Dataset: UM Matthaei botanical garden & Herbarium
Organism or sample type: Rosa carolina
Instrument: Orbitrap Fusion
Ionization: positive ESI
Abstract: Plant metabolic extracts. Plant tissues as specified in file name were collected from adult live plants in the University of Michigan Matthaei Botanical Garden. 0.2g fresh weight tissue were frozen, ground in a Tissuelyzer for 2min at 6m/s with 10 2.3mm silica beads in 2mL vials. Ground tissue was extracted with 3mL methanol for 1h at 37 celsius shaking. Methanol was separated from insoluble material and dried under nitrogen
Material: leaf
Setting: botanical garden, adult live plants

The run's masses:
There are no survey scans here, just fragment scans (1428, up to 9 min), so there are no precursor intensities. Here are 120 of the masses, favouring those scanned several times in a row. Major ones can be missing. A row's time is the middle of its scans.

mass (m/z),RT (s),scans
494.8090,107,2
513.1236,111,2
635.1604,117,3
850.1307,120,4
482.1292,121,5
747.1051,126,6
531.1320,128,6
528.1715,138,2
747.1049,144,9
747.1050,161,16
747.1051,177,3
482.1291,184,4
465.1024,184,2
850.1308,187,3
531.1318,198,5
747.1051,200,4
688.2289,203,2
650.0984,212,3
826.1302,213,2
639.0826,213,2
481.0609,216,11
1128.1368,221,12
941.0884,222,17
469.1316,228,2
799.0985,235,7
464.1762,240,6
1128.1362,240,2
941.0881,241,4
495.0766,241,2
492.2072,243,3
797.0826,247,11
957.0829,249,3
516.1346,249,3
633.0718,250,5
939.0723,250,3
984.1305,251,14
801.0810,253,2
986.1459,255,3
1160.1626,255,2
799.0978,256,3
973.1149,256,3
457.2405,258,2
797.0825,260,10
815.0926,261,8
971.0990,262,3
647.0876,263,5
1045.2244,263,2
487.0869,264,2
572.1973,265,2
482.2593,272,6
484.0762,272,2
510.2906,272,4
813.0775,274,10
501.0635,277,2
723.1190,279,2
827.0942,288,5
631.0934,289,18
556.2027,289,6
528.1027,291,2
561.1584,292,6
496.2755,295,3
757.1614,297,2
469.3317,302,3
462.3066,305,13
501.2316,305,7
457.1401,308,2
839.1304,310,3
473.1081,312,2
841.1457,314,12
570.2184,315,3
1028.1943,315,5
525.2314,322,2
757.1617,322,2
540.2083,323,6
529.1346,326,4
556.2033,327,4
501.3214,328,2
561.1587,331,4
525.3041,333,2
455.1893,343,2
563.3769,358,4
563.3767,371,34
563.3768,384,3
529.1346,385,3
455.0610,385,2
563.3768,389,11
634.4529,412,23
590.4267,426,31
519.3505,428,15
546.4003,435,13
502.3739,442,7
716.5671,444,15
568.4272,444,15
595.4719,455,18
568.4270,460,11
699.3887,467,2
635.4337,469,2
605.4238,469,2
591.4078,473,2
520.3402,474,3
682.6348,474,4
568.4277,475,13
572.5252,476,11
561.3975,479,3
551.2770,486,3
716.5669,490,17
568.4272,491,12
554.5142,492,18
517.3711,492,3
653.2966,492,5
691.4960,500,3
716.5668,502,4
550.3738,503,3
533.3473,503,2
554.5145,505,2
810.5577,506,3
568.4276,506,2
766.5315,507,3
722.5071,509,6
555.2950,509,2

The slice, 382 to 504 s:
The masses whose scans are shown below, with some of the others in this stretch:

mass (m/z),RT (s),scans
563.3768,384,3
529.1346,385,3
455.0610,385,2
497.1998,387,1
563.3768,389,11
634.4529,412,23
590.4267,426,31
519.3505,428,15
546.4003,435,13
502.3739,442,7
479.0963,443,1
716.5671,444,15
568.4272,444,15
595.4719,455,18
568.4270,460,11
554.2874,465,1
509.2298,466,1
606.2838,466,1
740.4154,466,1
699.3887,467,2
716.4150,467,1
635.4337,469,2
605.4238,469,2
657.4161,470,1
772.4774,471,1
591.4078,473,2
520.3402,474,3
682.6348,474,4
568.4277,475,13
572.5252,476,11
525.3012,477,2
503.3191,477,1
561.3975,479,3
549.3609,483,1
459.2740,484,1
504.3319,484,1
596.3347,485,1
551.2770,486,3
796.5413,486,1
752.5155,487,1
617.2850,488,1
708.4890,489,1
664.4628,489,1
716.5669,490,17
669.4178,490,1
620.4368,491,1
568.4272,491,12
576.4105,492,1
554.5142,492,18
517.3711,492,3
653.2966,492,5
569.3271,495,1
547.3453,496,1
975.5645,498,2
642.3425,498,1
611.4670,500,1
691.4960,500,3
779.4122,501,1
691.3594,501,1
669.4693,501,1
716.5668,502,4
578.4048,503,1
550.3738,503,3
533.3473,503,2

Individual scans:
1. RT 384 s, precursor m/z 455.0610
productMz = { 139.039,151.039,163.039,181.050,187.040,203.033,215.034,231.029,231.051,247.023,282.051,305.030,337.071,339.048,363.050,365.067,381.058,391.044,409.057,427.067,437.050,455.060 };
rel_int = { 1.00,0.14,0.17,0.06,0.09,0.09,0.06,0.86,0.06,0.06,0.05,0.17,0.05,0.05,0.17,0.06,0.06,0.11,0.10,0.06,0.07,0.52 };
Best ion formula, uncertain: C22H15O11+.
Peak formulas, by exact mass:
- 139.039 C7H7O3+
- 151.039 C8H7O3+
- 163.039 C9H7O3+
- 187.040 C11H7O3+
- 203.033 C11H7O4+
- 215.034 C12H7O4+
- 231.029 C12H7O5+
- 247.023 C12H7O6+
- 305.030 C14H9O8+ loss of C8H6O3
- 337.071 C19H13O6+ loss of C3H2O5
- 363.050 C20H11O7+ loss of C2H4O4
- 365.067 C20H13O7+ loss of C2H2O4
- 391.044 C21H11O8+ loss of CH2O2 + H2O
- 409.057 C21H13O9+ loss of CH2O2
- 427.067 C21H15O10+ loss of CO
- 437.050 C22H13O10+ loss of H2O
- 455.060 precursor

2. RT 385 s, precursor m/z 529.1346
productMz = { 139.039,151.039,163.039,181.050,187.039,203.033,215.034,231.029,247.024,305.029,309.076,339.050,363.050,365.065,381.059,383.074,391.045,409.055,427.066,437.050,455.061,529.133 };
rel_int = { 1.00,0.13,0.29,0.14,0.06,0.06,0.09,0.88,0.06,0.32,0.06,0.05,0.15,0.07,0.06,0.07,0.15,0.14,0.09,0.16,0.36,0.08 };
Likely formula C26H24O12 ([M+H]+, ion C26H25O12+).
Peak formulas, by exact mass:
- 139.039 C7H7O3+
- 151.039 C8H7O3+
- 163.039 C9H7O3+
- 181.050 C9H9O4+
- 187.039 C11H7O3+
- 203.033 C11H7O4+
- 215.034 C12H7O4+
- 231.029 C12H7O5+
- 247.024 C12H7O6+
- 305.029 C14H9O8+
- 309.076 C18H13O5+
- 339.050 C18H11O7+ loss of C8H14O5
- 363.050 C20H11O7+ loss of C6H14O5
- 365.065 C20H13O7+ loss of C6H12O5
- 409.055 C21H13O9+ loss of C5H12O3
- 427.066 C21H15O10+ loss of C5H10O2
- 455.061 C22H15O11+ loss of C4H10O
- 529.133 precursor

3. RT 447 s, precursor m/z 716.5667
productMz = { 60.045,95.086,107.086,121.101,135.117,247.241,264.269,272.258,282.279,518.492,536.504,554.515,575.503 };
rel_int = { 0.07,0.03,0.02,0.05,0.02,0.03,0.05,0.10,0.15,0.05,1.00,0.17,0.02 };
The ion is C40H78NO9+. Likely class: Sphingolipids.
Peak formulas, by exact mass:
- 60.045 C2H6NO+
- 121.101 C9H13+
- 264.269 C18H34N+
- 272.258 C16H34NO2+
- 282.279 C18H36NO+
- 518.492 C34H64NO2+ loss of C6H14O7
- 536.504 C34H66NO3+ loss of C6H12O6
- 554.515 C34H68NO4+ loss of C6H10O5

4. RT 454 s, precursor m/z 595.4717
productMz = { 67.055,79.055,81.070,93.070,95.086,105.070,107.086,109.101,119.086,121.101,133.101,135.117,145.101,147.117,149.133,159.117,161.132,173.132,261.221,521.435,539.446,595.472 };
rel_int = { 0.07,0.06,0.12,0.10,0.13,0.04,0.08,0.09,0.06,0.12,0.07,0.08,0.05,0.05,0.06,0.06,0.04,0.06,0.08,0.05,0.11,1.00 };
The ion is C39H63O4+. Likely class: Glycerolipids.
Peak formulas, by exact mass:
- 67.055 C5H7+
- 79.055 C6H7+
- 81.070 C6H9+
- 93.070 C7H9+
- 95.086 C7H11+
- 105.070 C8H9+
- 107.086 C8H11+
- 109.101 C8H13+
- 119.086 C9H11+
- 121.101 C9H13+
- 133.101 C10H13+
- 135.117 C10H15+
- 145.101 C11H13+
- 147.117 C11H15+
- 149.133 C11H17+
- 159.117 C12H15+
- 161.132 C12H17+
- 173.132 C13H17+
- 261.221 C18H29O+
- 521.435 C36H57O2+ loss of C3H6O2
- 539.446 C36H59O3+ loss of C3H4O
- 595.472 precursor

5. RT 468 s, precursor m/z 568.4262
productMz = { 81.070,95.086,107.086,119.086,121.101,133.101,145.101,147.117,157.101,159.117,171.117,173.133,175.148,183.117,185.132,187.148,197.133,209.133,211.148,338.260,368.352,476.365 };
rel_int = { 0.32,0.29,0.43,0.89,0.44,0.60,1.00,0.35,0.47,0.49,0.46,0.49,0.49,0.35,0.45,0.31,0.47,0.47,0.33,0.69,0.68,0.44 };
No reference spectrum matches. Formula candidates: C38H54N3O+ 0.17. By mass alone: 173.133 C13H17+, 171.117 C13H15+, 159.117 C12H15+, 157.101 C12H13+, 147.117 C11H15+, 145.101 C11H13+, 133.101 C10H13+, 121.101 C9H13+, 119.086 C9H11+, 107.086 C8H11+, 95.086 C7H11+, 81.070 C6H9+.

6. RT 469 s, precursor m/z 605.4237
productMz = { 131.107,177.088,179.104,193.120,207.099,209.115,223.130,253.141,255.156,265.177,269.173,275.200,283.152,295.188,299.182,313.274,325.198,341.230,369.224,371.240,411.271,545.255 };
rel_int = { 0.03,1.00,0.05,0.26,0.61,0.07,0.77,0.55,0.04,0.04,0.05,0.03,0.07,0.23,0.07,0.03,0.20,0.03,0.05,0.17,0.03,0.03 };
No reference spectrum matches. No formula scored well.

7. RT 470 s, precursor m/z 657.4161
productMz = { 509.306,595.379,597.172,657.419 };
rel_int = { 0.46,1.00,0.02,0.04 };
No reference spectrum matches. Formula candidates: C42H57O6+ 0.39.

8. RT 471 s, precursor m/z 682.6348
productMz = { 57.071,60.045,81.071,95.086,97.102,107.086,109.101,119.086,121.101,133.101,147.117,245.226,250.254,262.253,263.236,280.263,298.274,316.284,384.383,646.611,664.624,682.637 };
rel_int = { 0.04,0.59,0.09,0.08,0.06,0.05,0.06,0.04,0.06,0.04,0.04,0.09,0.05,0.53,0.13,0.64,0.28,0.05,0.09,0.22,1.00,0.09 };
Likely formula C42H83NO5 ([M+H]+, ion C42H84NO5+).
Peak formulas, by exact mass:
- 60.045 C2H6NO+
- 81.071 C6H9+
- 95.086 C7H11+
- 97.102 C7H13+
- 107.086 C8H11+
- 109.101 C8H13+
- 121.101 C9H13+
- 133.101 C10H13+
- 147.117 C11H15+
- 245.226 C18H29+
- 250.254 C17H32N+
- 262.253 C18H32N+
- 263.236 C18H31O+
- 280.263 C18H34NO+
- 298.274 C18H36NO2+
- 316.284 C18H38NO3+
- 384.383 C24H50NO2+
- 646.611 C42H80NO3+ loss of 2 H2O
- 664.624 C42H82NO4+ loss of H2O
- 682.637 precursor

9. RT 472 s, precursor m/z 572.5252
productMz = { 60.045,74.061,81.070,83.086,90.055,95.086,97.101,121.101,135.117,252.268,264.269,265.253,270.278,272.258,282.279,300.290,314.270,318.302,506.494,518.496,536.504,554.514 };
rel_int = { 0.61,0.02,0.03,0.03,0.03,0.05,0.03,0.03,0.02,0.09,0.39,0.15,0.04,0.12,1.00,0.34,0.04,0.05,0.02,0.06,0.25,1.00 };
Tentatively the lipid Cer 34:0;O4 (C34H69NO5, [M+H]+).
Peak formulas, by exact mass:
- 60.045 C2H6NO+
- 95.086 C7H11+
- 252.268 C17H34N+
- 264.269 C18H34N+
- 265.253 C18H33O+
- 272.258 C16H34NO2+
- 282.279 C18H36NO+
- 300.290 C18H38NO2+
- 318.302 C18H40NO3+
- 518.496 C34H64NO2+ loss of 3 H2O
- 536.504 C34H66NO3+ loss of 2 H2O
- 554.514 C34H68NO4+ loss of H2O

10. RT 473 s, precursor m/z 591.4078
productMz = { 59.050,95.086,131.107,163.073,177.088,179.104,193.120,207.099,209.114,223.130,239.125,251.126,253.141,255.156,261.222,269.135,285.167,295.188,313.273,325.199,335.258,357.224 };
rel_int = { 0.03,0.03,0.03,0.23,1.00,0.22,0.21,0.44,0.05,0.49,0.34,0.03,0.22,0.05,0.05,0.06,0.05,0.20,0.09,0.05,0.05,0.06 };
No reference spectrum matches. No formula scored well.

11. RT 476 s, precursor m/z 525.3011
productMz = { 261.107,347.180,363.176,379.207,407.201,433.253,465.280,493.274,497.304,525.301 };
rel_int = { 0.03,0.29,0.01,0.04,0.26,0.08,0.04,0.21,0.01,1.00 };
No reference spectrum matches. Formula candidates: C35H41O4+ 0.48. Mass differences fit CH4O to 493.274, C2H4O2 to 465.280.

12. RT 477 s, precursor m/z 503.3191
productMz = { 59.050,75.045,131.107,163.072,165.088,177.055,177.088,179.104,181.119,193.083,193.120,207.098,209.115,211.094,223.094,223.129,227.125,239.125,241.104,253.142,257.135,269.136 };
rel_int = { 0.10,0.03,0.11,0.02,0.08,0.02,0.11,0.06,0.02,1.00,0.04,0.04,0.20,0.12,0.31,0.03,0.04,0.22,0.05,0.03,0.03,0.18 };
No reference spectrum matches. No formula scored well. By mass alone: 131.107 C7H15O2+, 59.050 C3H7O+.

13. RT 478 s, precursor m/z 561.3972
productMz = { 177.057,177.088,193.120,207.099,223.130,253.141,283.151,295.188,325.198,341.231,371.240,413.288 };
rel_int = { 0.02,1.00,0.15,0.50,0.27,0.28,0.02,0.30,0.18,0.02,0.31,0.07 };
Best ion formula, uncertain: C28H58NaO9+. Another ion of the same compound would help confirm this.
Peak formulas, by exact mass:
- 371.240 C18H36NaO6+ loss of C10H22O3
- 413.288 C21H42NaO6+ loss of C7H16O3

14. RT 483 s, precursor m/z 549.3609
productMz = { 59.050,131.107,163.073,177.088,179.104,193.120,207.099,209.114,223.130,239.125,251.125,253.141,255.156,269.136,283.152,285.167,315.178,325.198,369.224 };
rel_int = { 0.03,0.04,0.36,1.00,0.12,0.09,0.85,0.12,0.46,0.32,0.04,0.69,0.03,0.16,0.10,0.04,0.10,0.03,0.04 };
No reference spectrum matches. Formula candidates: C26H54NaO10+ 0.08.

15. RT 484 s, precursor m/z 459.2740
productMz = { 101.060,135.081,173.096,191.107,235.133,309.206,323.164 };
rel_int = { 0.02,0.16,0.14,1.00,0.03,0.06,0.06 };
[M+H]+ of C27H38O6, probably CCCCOCCOCC(O)COc1ccc(C(C)(C)c2ccc(OCC3CO3)cc2)cc1. Likely class: Benzene and substituted derivatives.
Peak formulas, by exact mass:
- 135.081 C9H11O+
- 173.096 C12H13O+
- 191.107 C12H15O2+ from *C(C)(C)c1ccc(OCC2CO2)cc1
- 309.206 C18H29O4+ from *C(C)(C)c1ccc(OCC(O)COCCOCCCC)cc1
Chance of each structure for C27H38O6 [M+H]+:
- CCCCOCCOCC(O)COc1ccc(C(C)(C)c2ccc(OCC3CO3)cc2)cc1 (0.71)
- something else (0.29)

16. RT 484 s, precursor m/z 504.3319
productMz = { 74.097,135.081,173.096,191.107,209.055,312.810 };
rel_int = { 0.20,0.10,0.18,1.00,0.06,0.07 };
Likely formula C29H42O6 ([M+NH4]+, ion C29H46NO6+). Likely class: Benzene and substituted derivatives.
Peak formulas, by exact mass:
- 135.081 C9H11O+
- 173.096 C12H13O+
- 191.107 C12H15O2+

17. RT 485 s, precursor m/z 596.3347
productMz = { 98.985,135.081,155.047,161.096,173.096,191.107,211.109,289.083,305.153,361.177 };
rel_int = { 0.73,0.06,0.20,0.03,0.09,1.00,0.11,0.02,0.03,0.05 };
Likely formula C31H47O8P ([M+NH4]+, ion C31H51NO8P+).
Peak formulas, by exact mass:
- 98.985 H4O4P+
- 135.081 C9H11O+
- 155.047 C4H12O4P+
- 173.096 C12H13O+
- 191.107 C12H15O2+
- 211.109 C8H20O4P+
- 361.177 C17H30O6P+

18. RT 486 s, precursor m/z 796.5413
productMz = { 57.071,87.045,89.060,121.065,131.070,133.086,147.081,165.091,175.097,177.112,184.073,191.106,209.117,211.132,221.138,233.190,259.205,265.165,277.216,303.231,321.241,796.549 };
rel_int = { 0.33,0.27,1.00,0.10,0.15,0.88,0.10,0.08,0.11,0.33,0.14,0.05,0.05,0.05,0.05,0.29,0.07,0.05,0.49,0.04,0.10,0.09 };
Likely formula C40H74O14 ([M+NH4]+, ion C40H78NO14+). Likely class: Benzene and substituted derivatives.
Peak formulas, by exact mass:
- 57.071 C4H9+
- 87.045 C4H7O2+
- 89.060 C4H9O2+
- 121.065 C8H9O+
- 131.070 C6H11O3+
- 133.086 C6H13O3+
- 147.081 C10H11O+
- 165.091 C10H13O2+
- 175.097 C8H15O4+
- 177.112 C8H17O4+
- 191.106 C12H15O2+
- 209.117 C12H17O3+
- 211.132 C12H19O3+
- 221.138 C10H21O5+
- 233.190 C16H25O+
- 259.205 C18H27O+
- 265.165 C12H25O6+
- 277.216 C18H29O2+
- 303.231 C20H31O2+
- 796.549 precursor
Chance of each structure for C40H74O14 [M+NH4]+:
- Triton X-100.13, CC(C)(C)CC(C)(C)c1ccc(OCCOCCOCCOCCOCCOCCOCCOCCOCCOCCOCCOCCOCCO)cc1 (0.48)
- CCCCCCCCc1ccc(OCCOCCOCCOCCOCCOCCOCCOCCOCCOCCOCCOCCOCCO)cc1 (0.15)
- something else (0.37)

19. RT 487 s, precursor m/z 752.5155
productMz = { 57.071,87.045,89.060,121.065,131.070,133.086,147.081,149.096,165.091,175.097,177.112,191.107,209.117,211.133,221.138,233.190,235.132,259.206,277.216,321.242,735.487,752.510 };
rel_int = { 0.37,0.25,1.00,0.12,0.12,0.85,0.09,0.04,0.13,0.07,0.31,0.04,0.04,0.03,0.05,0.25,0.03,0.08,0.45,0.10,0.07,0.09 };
[M+NH4]+ of C38H70O13, probably CC(C)(C)CC(C)(C)c1ccc(OCCOCCOCCOCCOCCOCCOCCOCCOCCOCCOCCOCCO)cc1. Likely class: Benzene and substituted derivatives.
Peak formulas, by exact mass:
- 57.071 C4H9+ from *C(C)(C)C
- 87.045 C4H7O2+
- 89.060 C4H9O2+ from *CCOCCO
- 121.065 C8H9O+
- 131.070 C6H11O3+
- 133.086 C6H13O3+ from *CCOCCOCCO
- 147.081 C10H11O+
- 165.091 C10H13O2+
- 175.097 C8H15O4+
- 177.112 C8H17O4+ from *CCOCCOCCOCCO
- 191.107 C12H15O2+
- 221.138 C10H21O5+ from *CCOCCOCCOCCOCCO
- 233.190 C16H25O+ from *CCOc1ccc(C(C)(C)CC(C)(C)C)cc1
- 259.206 C18H27O+
- 277.216 C18H29O2+ from *CCOCCOc1ccc(C(C)(C)CC(C)(C)C)cc1
- 321.242 C20H33O3+ from *CCOCCOCCOc1ccc(C(C)(C)CC(C)(C)C)cc1
- 735.487 C38H71O13+ loss of NH3
- 752.510 precursor
Chance of each structure for C38H70O13 [M+NH4]+:
- CC(C)(C)CC(C)(C)c1ccc(OCCOCCOCCOCCOCCOCCOCCOCCOCCOCCOCCOCCO)cc1 (0.74)
- CCCCCCCCc1ccc(OCCOCCOCCOCCOCCOCCOCCOCCOCCOCCOCCOCCO)cc1 (0.04)
- something else (0.22)

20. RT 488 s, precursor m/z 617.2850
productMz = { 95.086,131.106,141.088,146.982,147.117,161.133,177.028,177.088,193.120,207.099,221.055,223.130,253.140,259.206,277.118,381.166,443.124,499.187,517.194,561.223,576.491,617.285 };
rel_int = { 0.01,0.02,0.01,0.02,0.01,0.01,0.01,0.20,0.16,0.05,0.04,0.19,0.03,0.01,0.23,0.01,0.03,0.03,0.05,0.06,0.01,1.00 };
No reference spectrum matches. No formula scored well. Mass differences fit C4H8 to 561.223. By mass alone: 161.133 C12H17+, 147.117 C11H15+.

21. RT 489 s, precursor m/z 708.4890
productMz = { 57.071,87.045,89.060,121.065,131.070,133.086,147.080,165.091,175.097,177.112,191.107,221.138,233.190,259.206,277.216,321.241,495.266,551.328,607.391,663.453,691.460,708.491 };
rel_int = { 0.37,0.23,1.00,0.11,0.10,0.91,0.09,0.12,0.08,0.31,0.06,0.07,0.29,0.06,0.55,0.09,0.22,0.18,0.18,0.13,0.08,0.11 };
The ion is C36H70NO12+.
Peak formulas, by exact mass:
- 57.071 C4H9+
- 87.045 C4H7O2+
- 89.060 C4H9O2+
- 121.065 C8H9O+
- 131.070 C6H11O3+
- 133.086 C6H13O3+
- 147.080 C10H11O+
- 165.091 C10H13O2+
- 175.097 C8H15O4+
- 177.112 C8H17O4+
- 191.107 C12H15O2+
- 221.138 C10H21O5+
- 233.190 C16H25O+
- 259.206 C18H27O+
- 277.216 C18H29O2+
- 321.241 C20H33O3+
- 691.460 C36H67O12+ loss of NH3
- 708.491 precursor

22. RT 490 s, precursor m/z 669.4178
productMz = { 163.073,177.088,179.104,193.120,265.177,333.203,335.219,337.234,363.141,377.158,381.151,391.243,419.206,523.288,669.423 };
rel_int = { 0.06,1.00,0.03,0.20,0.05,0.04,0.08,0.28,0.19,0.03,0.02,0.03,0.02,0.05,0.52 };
Likely formula C34H62O11 ([M+Na]+, ion C34H62NaO11+). Another ion of the same compound would help confirm this.
Peak formulas, by exact mass:
- 163.073 C8H12NaO2+
- 177.088 C9H14NaO2+
- 193.120 C10H18NaO2+
- 265.177 C14H26NaO3+
- 333.203 C18H30NaO4+
- 335.219 C18H32NaO4+
- 337.234 C18H34NaO4+
- 523.288 C26H44NaO9+ loss of C8H18O2
- 669.423 precursor

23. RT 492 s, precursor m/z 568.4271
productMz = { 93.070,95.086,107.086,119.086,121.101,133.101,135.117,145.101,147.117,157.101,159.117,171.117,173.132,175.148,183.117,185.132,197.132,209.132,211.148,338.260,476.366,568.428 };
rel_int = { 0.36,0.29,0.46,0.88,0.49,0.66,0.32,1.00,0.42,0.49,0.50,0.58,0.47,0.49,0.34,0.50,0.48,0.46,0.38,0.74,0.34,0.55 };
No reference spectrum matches. Formula candidates: C36H59NO2P+ 0.12. By mass alone: 173.132 C13H17+, 171.117 C13H15+, 159.117 C12H15+, 157.101 C12H13+, 147.117 C11H15+, 145.101 C11H13+, 135.117 C10H15+, 133.101 C10H13+, 121.101 C9H13+, 119.086 C9H11+, 107.086 C8H11+, 95.086 C7H11+, 93.070 C7H9+.

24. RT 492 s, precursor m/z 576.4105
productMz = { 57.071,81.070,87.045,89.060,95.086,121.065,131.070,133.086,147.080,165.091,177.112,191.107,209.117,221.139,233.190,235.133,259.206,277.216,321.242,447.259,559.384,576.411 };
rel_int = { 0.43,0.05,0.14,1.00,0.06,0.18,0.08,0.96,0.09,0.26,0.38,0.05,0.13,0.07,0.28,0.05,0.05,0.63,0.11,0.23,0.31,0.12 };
Tentatively Anapoe-X-114, CC(C)(C)CC(C)(C)c1ccc(OCCOCCOCCOCCOCCOCCOCCOCCO)cc1 (C30H54O9, [M+NH4]+).
Peak formulas, by exact mass:
- 57.071 C4H9+
- 81.070 C6H9+
- 87.045 C4H7O2+
- 89.060 C4H9O2+
- 95.086 C7H11+
- 121.065 C8H9O+
- 131.070 C6H11O3+
- 133.086 C6H13O3+
- 147.080 C10H11O+
- 165.091 C10H13O2+
- 177.112 C8H17O4+
- 191.107 C12H15O2+
- 209.117 C12H17O3+
- 221.139 C10H21O5+
- 233.190 C16H25O+
- 235.133 C14H19O3+
- 259.206 C18H27O+
- 277.216 C18H29O2+
- 447.259 C22H39O9+ loss of C8H19N
- 559.384 C30H55O9+ loss of NH3
- 576.411 precursor
Chance of each structure for C30H54O9 [M+NH4]+:
- Anapoe-X-114, CC(C)(C)CC(C)(C)c1ccc(OCCOCCOCCOCCOCCOCCOCCOCCO)cc1 (0.54)
- CCCCCCCCc1ccc(OCCOCCOCCOCCOCCOCCOCCOCCO)cc1 (0.11)
- something else (0.35)

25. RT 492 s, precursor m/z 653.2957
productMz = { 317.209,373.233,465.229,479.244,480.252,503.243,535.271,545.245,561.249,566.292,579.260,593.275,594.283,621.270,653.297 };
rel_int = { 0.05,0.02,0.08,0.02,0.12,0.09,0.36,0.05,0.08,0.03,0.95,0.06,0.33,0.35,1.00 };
Likely formula C37H40N4O7 ([M+H]+, ion C37H41N4O7+). Likely class: Tetrapyrroles and derivatives.
Peak formulas, by exact mass:
- 317.209 C15H29N2O5+
- 545.245 C35H33N2O4+ loss of C2H8N2O3
- 561.249 C34H33N4O4+ loss of C3H8O3
- 579.260 C34H35N4O5+ loss of C3H6O2
- 593.275 C35H37N4O5+ loss of C2H4O2
- 621.270 C36H37N4O6+ loss of CH4O
- 653.297 precursor
Chance of each structure for C37H40N4O7 [M+H]+:
- C=Cc1c(C)c2cc3nc(c4c5nc(cc6[nH]c(cc1[nH]2)c(C)c6CC)C(C)=C5C(=O)OC4(OC)C(=O)OC)C(CCC(=O)OC)C3C (0.30)
- C=Cc1c2[nH]c(c1C)C=C1N=C(C(=C(O)C(=O)OC)C3=NC(=CC4=NC(=C2)C(C)=C4CC)C(C)=C3C(=O)OC)C(CCC(=O)OC)C1C (0.24)
- CCC1=C(C=O)c2cc3[nH]c(cc4nc(c5c6[nH]c(cc1n2)c(C)c6C(=O)C5(OC)C(=O)OC)C(CCC(=O)OC)C4C)c(C)c3CC (in silico) (0.03)
- something else (0.43)

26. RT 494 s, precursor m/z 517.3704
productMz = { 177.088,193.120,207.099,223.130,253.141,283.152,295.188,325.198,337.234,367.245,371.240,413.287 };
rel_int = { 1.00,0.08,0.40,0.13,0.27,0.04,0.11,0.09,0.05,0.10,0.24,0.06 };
Best ion formula, uncertain: C24H49N6O6+.
Peak formulas, by exact mass:
- 177.088 C7H9N6+
- 193.120 C8H13N6+
- 207.099 C8H11N6O+
- 295.188 C12H27N2O6+
- 337.234 C15H33N2O6+ loss of C9H16N4
- 371.240 C16H31N6O4+ loss of C8H18O2
- 413.287 C19H37N6O4+ loss of C5H12O2
Chance of each structure for C24H48N6O6 [M+H]+:
- CCCCOCN(COC)c1nc(N(COC)COCCCC)nc(N(COC)COCCCC)n1 (0.16)
- something else (0.84)

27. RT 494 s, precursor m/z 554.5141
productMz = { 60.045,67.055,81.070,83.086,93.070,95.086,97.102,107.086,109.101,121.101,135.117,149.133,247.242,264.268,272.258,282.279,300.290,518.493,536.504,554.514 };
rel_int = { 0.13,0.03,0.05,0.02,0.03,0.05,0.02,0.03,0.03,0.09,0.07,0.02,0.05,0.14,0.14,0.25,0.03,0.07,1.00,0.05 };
The ion is C34H68NO4+. Likely class: Sphingolipids.
Peak formulas, by exact mass:
- 60.045 C2H6NO+
- 81.070 C6H9+
- 95.086 C7H11+
- 121.101 C9H13+
- 135.117 C10H15+
- 247.242 C18H31+
- 264.268 C18H34N+
- 272.258 C16H34NO2+
- 282.279 C18H36NO+
- 518.493 C34H64NO2+ loss of 2 H2O
- 536.504 C34H66NO3+ loss of H2O
- 554.514 precursor

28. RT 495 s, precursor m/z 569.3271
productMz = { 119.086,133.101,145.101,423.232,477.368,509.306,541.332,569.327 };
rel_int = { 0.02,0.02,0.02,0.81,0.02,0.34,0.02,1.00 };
Best ion formula, uncertain: C35H46NaO5+. This scan alone may not settle the call.

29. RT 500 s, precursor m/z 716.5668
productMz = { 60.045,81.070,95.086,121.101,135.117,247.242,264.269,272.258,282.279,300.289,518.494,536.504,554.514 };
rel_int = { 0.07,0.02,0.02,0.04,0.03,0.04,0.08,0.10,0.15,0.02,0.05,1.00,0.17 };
The ion is C40H78NO9+. Likely class: Sphingolipids.
Peak formulas, by exact mass:
- 60.045 C2H6NO+
- 121.101 C9H13+
- 264.269 C18H34N+
- 272.258 C16H34NO2+
- 282.279 C18H36NO+
- 518.494 C34H64NO2+ loss of C6H14O7
- 536.504 C34H66NO3+ loss of C6H12O6
- 554.514 C34H68NO4+ loss of C6H10O5

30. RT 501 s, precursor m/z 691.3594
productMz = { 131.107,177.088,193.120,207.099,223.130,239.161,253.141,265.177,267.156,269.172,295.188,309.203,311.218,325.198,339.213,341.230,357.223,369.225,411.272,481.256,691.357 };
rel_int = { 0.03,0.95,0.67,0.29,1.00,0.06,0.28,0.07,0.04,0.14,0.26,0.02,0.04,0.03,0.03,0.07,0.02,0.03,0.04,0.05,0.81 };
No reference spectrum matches. Formula candidates: C42H52NaO7+ 0.09.

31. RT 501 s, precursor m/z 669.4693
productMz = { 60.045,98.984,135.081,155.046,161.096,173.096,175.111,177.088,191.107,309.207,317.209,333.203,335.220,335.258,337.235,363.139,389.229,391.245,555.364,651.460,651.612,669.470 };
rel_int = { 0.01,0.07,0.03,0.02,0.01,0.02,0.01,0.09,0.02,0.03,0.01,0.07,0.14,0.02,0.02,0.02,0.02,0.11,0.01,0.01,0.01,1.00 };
Best ion formula, uncertain: C39H66NaO7+.
Peak formulas, by exact mass:
- 135.081 C9H11O+
- 155.046 C9H8NaO+
- 161.096 C11H13O+
- 173.096 C12H13O+
- 175.111 C12H15O+
- 177.088 C9H14NaO2+
- 191.107 C12H15O2+
- 309.207 C18H29O4+
- 317.209 C18H30NaO3+
- 333.203 C18H30NaO4+
- 335.220 C18H32NaO4+
- 337.235 C18H34NaO4+
- 389.229 C21H34NaO5+
- 391.245 C21H36NaO5+
- 555.364 C32H52NaO6+ loss of C7H14O
- 651.460 C39H64NaO6+ loss of H2O
- 669.470 precursor

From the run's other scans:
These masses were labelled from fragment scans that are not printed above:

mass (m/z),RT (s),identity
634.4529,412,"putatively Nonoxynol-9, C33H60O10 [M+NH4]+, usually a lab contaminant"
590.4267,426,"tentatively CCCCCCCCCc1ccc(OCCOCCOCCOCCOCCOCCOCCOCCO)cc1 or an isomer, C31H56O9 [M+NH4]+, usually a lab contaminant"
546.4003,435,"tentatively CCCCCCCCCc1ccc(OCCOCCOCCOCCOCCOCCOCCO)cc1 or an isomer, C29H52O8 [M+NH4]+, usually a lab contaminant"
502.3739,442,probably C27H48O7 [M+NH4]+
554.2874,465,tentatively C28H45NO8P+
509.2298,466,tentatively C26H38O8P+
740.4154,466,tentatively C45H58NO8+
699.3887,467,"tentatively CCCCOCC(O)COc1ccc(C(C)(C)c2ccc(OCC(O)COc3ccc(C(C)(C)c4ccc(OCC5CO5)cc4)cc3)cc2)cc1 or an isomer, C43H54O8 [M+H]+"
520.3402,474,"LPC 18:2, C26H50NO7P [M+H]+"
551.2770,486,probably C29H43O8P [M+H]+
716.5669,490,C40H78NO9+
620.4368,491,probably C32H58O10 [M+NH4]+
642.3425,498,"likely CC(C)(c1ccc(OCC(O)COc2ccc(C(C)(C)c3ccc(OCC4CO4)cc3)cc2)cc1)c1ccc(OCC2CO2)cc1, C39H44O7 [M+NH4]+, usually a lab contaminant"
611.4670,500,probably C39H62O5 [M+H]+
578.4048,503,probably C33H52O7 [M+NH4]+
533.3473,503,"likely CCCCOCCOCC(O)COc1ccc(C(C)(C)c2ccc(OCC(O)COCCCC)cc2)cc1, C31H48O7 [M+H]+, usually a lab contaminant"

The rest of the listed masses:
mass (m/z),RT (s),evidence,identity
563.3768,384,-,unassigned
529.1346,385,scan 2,probably C26H24O12 [M+H]+
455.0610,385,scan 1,tentatively C22H15O11+
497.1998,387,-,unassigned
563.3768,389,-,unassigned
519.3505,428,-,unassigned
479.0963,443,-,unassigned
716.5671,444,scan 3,C40H78NO9+
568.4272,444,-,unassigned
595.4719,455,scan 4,C39H63O4+
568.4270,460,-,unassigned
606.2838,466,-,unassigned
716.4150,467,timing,probably [M+NH4]+ of the molecule that gives 699.3887 (C43H54O8)
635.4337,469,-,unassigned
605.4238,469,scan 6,unassigned
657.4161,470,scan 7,unassigned
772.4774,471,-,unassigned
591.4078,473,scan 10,unassigned
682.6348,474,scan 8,probably C42H83NO5 [M+H]+
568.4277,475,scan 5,unassigned
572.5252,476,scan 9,"tentatively Cer 34:0;O4, C34H69NO5 [M+H]+"
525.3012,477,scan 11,unassigned
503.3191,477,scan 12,unassigned
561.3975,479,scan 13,tentatively C28H58NaO9+
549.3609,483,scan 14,unassigned
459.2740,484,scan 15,"likely CCCCOCCOCC(O)COc1ccc(C(C)(C)c2ccc(OCC3CO3)cc2)cc1, C27H38O6 [M+H]+, usually a lab contaminant"
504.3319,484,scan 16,probably C29H42O6 [M+NH4]+
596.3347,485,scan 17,probably C31H47O8P [M+NH4]+
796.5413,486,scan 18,probably C40H74O14 [M+NH4]+
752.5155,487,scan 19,"likely CC(C)(C)CC(C)(C)c1ccc(OCCOCCOCCOCCOCCOCCOCCOCCOCCOCCOCCOCCO)cc1, C38H70O13 [M+NH4]+, usually a lab contaminant"
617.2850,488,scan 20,unassigned
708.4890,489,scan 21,C36H70NO12+
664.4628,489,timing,probably [M+NH4]+ of the molecule that gives 669.4178 (C34H62O11)
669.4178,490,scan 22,probably C34H62O11 [M+Na]+
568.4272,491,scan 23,unassigned
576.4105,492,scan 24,"tentatively Anapoe-X-114, C30H54O9 [M+NH4]+, usually a lab contaminant"
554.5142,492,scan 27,C34H68NO4+
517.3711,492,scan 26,tentatively C24H49N6O6+
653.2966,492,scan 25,probably C37H40N4O7 [M+H]+
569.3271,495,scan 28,tentatively C35H46NaO5+
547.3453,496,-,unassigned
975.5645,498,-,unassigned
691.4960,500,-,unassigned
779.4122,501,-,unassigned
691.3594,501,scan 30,unassigned
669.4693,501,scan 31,tentatively C39H66NaO7+
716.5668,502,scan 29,C40H78NO9+
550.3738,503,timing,"probably [M+NH4]+ of the molecule that gives 533.3473 (C31H48O7), usually a lab contaminant"

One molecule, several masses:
- At 467 s, 2 masses probably come from one molecule, tentatively CCCCOCC(O)COc1ccc(C(C)(C)c2ccc(OCC(O)COc3ccc(C(C)(C)c4ccc(OCC5CO5)cc4)cc3)cc2)cc1 or an isomer (C43H54O8): 699.3887 [M+H]+ and 716.4150 [M+NH4]+.
- At 490 s, 2 masses probably come from one molecule, C34H62O11: 669.4178 [M+Na]+ and 664.4628 [M+NH4]+.
- At 503 s, 2 masses probably come from one molecule, likely CCCCOCCOCC(O)COc1ccc(C(C)(C)c2ccc(OCC(O)COCCCC)cc2)cc1 (C31H48O7), usually a lab contaminant: 533.3473 [M+H]+ and 550.3738 [M+NH4]+.